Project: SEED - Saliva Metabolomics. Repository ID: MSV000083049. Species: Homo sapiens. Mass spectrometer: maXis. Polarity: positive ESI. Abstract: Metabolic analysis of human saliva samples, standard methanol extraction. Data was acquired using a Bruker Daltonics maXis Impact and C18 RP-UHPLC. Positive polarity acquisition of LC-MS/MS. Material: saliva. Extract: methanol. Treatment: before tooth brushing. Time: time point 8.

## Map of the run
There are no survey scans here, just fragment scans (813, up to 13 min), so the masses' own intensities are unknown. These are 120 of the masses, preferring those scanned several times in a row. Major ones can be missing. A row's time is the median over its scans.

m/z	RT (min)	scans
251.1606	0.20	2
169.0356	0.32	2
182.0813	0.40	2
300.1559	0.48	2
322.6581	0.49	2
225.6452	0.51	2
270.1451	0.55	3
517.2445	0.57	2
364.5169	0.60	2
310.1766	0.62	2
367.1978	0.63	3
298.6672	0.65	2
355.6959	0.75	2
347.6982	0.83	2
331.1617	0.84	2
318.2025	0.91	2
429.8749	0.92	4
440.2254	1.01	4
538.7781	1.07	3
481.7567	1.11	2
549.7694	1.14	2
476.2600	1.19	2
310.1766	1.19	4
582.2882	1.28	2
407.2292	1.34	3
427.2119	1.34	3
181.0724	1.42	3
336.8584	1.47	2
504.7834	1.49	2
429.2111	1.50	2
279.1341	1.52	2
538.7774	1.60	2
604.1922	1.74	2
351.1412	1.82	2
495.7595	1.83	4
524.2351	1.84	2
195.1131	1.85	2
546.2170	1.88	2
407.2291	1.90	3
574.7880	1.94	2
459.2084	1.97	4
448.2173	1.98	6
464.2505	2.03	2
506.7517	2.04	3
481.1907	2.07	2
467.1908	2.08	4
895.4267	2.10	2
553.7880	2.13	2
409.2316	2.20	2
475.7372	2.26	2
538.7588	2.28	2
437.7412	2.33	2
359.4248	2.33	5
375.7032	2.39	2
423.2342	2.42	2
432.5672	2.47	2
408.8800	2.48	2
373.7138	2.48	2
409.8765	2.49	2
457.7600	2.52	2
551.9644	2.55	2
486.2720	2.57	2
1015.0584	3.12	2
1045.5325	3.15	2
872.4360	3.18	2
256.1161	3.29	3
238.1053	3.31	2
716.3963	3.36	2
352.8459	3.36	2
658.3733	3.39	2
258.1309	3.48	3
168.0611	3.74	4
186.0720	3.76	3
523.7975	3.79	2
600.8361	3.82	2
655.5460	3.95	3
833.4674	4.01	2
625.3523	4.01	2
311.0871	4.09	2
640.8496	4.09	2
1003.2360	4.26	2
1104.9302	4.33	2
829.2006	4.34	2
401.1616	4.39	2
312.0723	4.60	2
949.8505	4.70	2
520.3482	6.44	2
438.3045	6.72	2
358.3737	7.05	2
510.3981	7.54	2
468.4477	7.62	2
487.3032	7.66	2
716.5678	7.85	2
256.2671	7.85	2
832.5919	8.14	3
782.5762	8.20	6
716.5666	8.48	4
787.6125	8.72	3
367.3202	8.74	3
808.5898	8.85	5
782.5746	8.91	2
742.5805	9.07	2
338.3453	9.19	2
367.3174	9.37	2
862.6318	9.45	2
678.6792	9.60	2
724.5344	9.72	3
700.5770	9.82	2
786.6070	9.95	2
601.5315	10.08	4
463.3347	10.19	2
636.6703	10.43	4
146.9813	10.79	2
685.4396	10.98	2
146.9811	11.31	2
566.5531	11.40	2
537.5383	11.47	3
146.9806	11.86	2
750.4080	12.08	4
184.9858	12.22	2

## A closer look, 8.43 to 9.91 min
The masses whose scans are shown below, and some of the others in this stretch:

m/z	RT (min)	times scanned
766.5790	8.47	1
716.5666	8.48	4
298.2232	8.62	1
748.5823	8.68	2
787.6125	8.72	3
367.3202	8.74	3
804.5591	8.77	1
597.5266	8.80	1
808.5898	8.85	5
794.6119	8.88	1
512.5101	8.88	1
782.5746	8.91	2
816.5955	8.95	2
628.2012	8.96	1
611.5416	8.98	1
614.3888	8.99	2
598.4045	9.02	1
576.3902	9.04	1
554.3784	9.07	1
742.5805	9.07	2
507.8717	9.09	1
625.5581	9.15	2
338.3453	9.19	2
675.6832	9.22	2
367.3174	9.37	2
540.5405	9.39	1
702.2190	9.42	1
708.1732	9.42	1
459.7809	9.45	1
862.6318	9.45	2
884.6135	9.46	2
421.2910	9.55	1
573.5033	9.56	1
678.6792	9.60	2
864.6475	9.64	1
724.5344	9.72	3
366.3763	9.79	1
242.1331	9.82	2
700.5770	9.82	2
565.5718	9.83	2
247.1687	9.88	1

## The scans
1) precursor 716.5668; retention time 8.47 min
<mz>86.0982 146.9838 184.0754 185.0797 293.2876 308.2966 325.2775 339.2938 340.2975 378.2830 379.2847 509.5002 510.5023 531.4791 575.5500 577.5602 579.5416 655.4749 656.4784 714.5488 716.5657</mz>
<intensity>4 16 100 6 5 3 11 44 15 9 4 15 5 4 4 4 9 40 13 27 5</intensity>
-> Tentatively the lipid PC O-32:2 (C40H78NO7P, [M+H]+).
Assigned peaks: m/z 716.5657 C40H79NO7P+ (precursor); m/z 579.5416 C37H71O4+ loss of C3H8NO3P; m/z 577.5602 C38H73O3+ loss of C2H6NO4P; m/z 575.5500 C35H76O3P+ loss of C5H3NO4; m/z 531.4791 C35H63O3+; m/z 509.5002 C33H65O3+; m/z 293.2876 C20H37O+; m/z 146.9838 C4H4O4P+; m/z 86.0982 C5H12N+

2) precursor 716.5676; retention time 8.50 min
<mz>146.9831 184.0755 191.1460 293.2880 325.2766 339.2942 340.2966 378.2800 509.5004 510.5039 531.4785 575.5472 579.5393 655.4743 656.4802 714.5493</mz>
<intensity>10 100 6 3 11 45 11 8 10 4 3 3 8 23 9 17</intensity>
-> Best ion formula, uncertain: C40H79NO7P+. Likely class: Glycerophospholipids.
Assigned peaks: m/z 579.5393 C37H71O4+ loss of C3H8NO3P; m/z 509.5004 C33H65O3+; m/z 325.2766 C20H37O3+; m/z 146.9831 C4H4O4P+

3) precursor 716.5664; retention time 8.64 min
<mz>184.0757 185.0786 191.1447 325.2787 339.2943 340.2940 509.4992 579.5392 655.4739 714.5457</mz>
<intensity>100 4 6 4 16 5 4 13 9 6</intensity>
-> Best ion formula, uncertain: C40H79NO7P+. Likely class: Glycerophospholipids.
Assigned peaks: m/z 579.5392 C37H71O4+ loss of C3H8NO3P; m/z 509.4992 C33H65O3+; m/z 191.1447 C13H19O+

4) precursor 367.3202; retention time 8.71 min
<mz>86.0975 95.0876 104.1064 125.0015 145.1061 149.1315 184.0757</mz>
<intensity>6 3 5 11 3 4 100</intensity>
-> Low-mass fragments fit 104.1064 C5H14NO+, 86.0975 C5H12N+.

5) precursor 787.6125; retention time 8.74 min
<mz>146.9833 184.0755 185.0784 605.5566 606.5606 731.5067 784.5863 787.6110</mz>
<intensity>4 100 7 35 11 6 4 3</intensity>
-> Best ion formula, uncertain: C44H85NO8P+. What was isolated is the M+1 isotope of that ion.

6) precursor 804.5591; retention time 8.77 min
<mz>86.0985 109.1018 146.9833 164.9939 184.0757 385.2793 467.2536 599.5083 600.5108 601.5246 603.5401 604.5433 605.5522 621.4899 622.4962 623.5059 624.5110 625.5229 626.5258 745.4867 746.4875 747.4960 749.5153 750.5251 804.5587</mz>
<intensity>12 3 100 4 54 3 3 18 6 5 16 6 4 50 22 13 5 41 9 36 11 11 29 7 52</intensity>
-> Neutral losses: C3H9N to 745.4867. Low-mass fragments fit 86.0985 C5H12N+. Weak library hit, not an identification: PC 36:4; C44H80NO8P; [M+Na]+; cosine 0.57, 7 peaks.

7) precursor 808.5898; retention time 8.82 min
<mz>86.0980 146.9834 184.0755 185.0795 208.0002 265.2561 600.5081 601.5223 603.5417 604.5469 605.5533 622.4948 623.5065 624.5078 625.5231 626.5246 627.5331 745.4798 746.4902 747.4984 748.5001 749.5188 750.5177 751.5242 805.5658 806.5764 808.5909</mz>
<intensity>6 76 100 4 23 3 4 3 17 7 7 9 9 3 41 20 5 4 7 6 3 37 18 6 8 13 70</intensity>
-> Best ion formula, uncertain: C44H84NNaO8P+. This scan alone may not settle the call.
Assigned peaks: m/z 808.5909 C44H84NNaO8P+ (precursor); m/z 749.5188 C41H75NaO8P+ loss of C3H9N; m/z 603.5417 C39H71O4+; m/z 86.0980 C5H12N+

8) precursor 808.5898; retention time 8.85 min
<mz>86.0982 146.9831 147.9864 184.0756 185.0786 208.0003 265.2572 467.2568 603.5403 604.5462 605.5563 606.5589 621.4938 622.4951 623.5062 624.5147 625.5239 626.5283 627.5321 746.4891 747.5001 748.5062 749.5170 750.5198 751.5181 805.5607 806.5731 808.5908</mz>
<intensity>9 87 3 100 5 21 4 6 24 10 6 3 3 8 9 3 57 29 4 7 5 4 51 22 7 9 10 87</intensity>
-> Best ion formula, uncertain: C44H84NNaO8P+. This scan alone may not settle the call.
Assigned peaks: m/z 808.5908 C44H84NNaO8P+ (precursor); m/z 749.5170 C41H75NaO8P+ loss of C3H9N; m/z 467.2568 C23H41NaO6P+; m/z 86.0982 C5H12N+

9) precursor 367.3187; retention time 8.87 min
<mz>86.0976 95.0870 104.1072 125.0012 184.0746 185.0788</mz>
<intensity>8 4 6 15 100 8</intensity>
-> Low-mass fragments fit 104.1072 C5H14NO+, 86.0976 C5H12N+.

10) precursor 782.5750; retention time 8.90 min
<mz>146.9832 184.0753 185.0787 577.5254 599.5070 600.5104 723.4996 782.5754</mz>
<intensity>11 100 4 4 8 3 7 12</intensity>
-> Best ion formula, uncertain: C42H82NNaO8P+. Likely class: Glycerophospholipids. This scan alone may not settle the call.
Assigned peaks: m/z 782.5754 C42H82NNaO8P+ (precursor); m/z 723.4996 C39H73NaO8P+ loss of C3H9N

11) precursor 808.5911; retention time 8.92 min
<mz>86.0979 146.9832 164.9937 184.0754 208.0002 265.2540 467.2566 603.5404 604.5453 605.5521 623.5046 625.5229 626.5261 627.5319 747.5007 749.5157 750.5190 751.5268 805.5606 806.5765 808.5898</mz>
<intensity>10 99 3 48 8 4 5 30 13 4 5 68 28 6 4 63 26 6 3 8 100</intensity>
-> Ion formula C44H84NNaO8P+; adduct and structure open. Likely class: Glycerophospholipids.
Assigned peaks: m/z 808.5898 C44H84NNaO8P+ (precursor); m/z 751.5268 C41H77NaO8P+ loss of C3H7N; m/z 749.5157 C41H75NaO8P+ loss of C3H9N; m/z 467.2566 C23H41NaO6P+; m/z 86.0979 C5H12N+

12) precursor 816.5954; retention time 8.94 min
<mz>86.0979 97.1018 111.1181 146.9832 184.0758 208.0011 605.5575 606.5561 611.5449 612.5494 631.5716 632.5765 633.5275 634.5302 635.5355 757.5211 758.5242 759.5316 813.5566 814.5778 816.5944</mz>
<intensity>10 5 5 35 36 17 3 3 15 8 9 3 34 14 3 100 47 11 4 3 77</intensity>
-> Best ion formula, uncertain: C46H84NNaO7P+. Likely class: Glycerophospholipids.
Assigned peaks: m/z 816.5944 C46H84NNaO7P+ (precursor); m/z 759.5316 C43H77NaO7P+ loss of C3H7N; m/z 757.5211 C43H75NaO7P+ loss of C3H9N; m/z 111.1181 C8H15+; m/z 97.1018 C7H13+; m/z 86.0979 C5H12N+

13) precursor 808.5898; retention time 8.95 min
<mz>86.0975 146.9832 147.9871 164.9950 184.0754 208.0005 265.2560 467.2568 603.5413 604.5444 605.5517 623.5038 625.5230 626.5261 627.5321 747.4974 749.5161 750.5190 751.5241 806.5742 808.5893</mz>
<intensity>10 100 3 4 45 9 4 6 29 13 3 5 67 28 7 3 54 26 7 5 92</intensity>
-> Ion formula C44H84NNaO8P+; adduct and structure open. Likely class: Glycerophospholipids.
Assigned peaks: m/z 808.5893 C44H84NNaO8P+ (precursor); m/z 749.5161 C41H75NaO8P+ loss of C3H9N; m/z 467.2568 C23H41NaO6P+; m/z 265.2560 C18H33O+; m/z 86.0975 C5H12N+

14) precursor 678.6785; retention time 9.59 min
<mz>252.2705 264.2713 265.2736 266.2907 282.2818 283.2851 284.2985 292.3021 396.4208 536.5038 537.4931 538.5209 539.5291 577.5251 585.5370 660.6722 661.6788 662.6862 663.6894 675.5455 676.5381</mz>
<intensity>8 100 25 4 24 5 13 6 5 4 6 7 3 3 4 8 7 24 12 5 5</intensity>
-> The fragments point to ceramide: Cer 18:1;O2/26:0, C44H87NO3, [M+H]+. Double-bond positions are not determined.
Assigned peaks: m/z 660.6722 C44H86NO2+ loss of H2O; m/z 538.5209 C34H68NO3+ loss of C10H20; m/z 536.5038 C34H66NO3+ loss of C10H22; m/z 396.4208 C26H54NO+; m/z 292.3021 C20H38N+; m/z 284.2985 C18H38NO+; m/z 282.2818 C18H36NO+; m/z 264.2713 C18H34N+; m/z 252.2705 C17H34N+

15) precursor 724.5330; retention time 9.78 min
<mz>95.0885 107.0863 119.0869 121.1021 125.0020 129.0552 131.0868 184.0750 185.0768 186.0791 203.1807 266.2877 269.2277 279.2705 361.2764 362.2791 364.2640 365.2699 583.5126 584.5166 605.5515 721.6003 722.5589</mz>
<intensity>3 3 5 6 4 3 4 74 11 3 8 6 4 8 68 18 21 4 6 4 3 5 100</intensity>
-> Ion formula C41H75NO7P+; adduct and structure open. Likely class: Glycerophospholipids.
Assigned peaks: m/z 583.5126 C39H67O3+ loss of C2H8NO4P; m/z 361.2764 C23H37O3+; m/z 279.2705 C19H35O+; m/z 269.2277 C20H29+; m/z 266.2877 C18H36N+; m/z 203.1807 C15H23+; m/z 125.0020 C2H6O4P+; m/z 121.1021 C9H13+; m/z 119.0869 C9H11+

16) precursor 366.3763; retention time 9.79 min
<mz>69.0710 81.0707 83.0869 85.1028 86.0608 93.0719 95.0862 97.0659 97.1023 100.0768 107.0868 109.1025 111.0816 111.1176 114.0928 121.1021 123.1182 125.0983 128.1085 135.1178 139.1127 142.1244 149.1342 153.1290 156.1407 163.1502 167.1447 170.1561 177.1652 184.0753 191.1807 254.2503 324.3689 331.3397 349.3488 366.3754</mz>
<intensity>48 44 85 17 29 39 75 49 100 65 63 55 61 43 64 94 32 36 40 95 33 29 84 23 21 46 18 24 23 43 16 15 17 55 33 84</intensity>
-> Neutral losses: NH3 to 349.3488, H2O + NH3 to 331.3397, C2H2O to 324.3689. Formula candidates: C24H48NO+, score 0.75. The first would be C24H47NO as [M+H]+. Under C24H48NO+: fragments: 349.3488 C24H45O+, 331.3397 C24H43+, 254.2503 C16H32NO+, 191.1807 C14H23+, 177.1652 C13H21+, 170.1561 C10H20NO+, 167.1447 C11H19O+, 163.1502 C12H19+, 153.1290 C10H17O+, 149.1342 C11H17+, 142.1244 C8H16NO+, 139.1127 C9H15O+, 135.1178 C10H15+, 128.1085 C7H14NO+, 125.0983 C8H13O+, 123.1182 C9H15+, 121.1021 C9H13+, 114.0928 C6H12NO+, 111.1176 C8H15+, 111.0816 C7H11O+, 109.1025 C8H13+, 107.0868 C8H11+, 100.0768 C5H10NO+, 97.1023 C7H13+, 97.0659 C6H9O+, 95.0862 C7H11+, 93.0719 C7H9+, 86.0608 C4H8NO+, 85.1028 C6H13+, 83.0869 C6H11+, 81.0707 C6H9+, 69.0710 C5H9+.

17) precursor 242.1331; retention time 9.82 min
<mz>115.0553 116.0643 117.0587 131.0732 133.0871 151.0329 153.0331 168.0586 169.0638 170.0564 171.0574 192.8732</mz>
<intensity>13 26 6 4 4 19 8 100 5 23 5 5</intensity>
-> Formula candidates: C11H20N3OS+, score 0.16; C13H21ClNO+, score 0.11.

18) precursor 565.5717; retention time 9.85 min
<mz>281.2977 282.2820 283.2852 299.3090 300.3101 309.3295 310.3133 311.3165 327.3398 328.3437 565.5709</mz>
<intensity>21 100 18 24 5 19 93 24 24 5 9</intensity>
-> [M+H]+ of C36H72N2O2; a weak lead is N-[2-(hexadecanoylamino)ethyl]octadecanamide, CCCCCCCCCCCCCCCCCC(=O)NCCNC(=O)CCCCCCCCCCCCCCC or something close to it. This scan alone may not settle the call.
Assigned peaks: m/z 565.5709 C36H73N2O2+ (precursor); m/z 327.3398 C20H43N2O+; m/z 310.3133 C20H40NO+; m/z 309.3295 C20H41N2+; m/z 299.3090 C18H39N2O+; m/z 282.2820 C18H36NO+; m/z 281.2977 C18H37N2+

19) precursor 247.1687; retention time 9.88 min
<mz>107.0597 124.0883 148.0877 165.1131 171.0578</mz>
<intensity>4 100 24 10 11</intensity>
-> Best ion formula, uncertain: C12H19N6+.
Assigned peaks: m/z 165.1131 C8H13N4+ loss of C4H6N2; m/z 148.0877 C8H10N3+ loss of C4H9N3; m/z 124.0883 C6H10N3+ loss of C6H9N3

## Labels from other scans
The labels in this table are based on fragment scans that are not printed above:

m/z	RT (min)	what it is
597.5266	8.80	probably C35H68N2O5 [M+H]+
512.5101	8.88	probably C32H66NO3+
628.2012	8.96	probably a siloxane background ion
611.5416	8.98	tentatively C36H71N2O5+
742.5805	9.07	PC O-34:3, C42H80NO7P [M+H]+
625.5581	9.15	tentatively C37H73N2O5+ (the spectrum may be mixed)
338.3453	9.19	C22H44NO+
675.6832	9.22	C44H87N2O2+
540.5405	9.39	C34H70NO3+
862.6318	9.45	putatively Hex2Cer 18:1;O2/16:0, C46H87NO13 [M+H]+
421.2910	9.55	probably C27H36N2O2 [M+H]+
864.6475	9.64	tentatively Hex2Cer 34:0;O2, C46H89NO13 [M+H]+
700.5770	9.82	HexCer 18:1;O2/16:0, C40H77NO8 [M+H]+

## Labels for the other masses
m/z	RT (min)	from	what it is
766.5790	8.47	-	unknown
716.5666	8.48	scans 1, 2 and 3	tentatively PC O-32:2, C40H78NO7P [M+H]+
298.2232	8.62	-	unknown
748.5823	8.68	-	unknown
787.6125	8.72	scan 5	perhaps an isotope peak of C44H85NO8P+
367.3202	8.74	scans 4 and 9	unknown
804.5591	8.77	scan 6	unknown
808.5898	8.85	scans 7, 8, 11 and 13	tentatively C44H84NNaO8P+
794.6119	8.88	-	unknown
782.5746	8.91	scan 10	tentatively C42H82NNaO8P+
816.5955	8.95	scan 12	tentatively C46H84NNaO7P+
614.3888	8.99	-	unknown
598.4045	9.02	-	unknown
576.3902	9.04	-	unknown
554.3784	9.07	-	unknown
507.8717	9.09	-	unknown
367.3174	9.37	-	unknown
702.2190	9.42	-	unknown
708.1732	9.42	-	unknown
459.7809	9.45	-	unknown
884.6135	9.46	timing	probably [M+Na]+ of the molecule that gives 862.6318 (putatively Hex2Cer 18:1;O2/16:0)
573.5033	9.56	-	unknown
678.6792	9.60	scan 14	Cer 18:1;O2/26:0, C44H87NO3 [M+H]+
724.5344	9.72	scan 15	C41H75NO7P+
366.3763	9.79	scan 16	unknown
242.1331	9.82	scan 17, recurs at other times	unknown (perhaps background, or a peak's tail)
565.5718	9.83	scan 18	tentatively N-[2-(hexadecanoylamino)ethyl]octadecanamide or an isomer, C36H72N2O2 [M+H]+, usually a lab contaminant
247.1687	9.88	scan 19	tentatively C12H19N6+

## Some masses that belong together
- At 9.45 min, 2 masses probably come from one molecule, putatively Hex2Cer 18:1;O2/16:0 (C46H87NO13): 862.6318 [M+H]+ and 884.6135 [M+Na]+.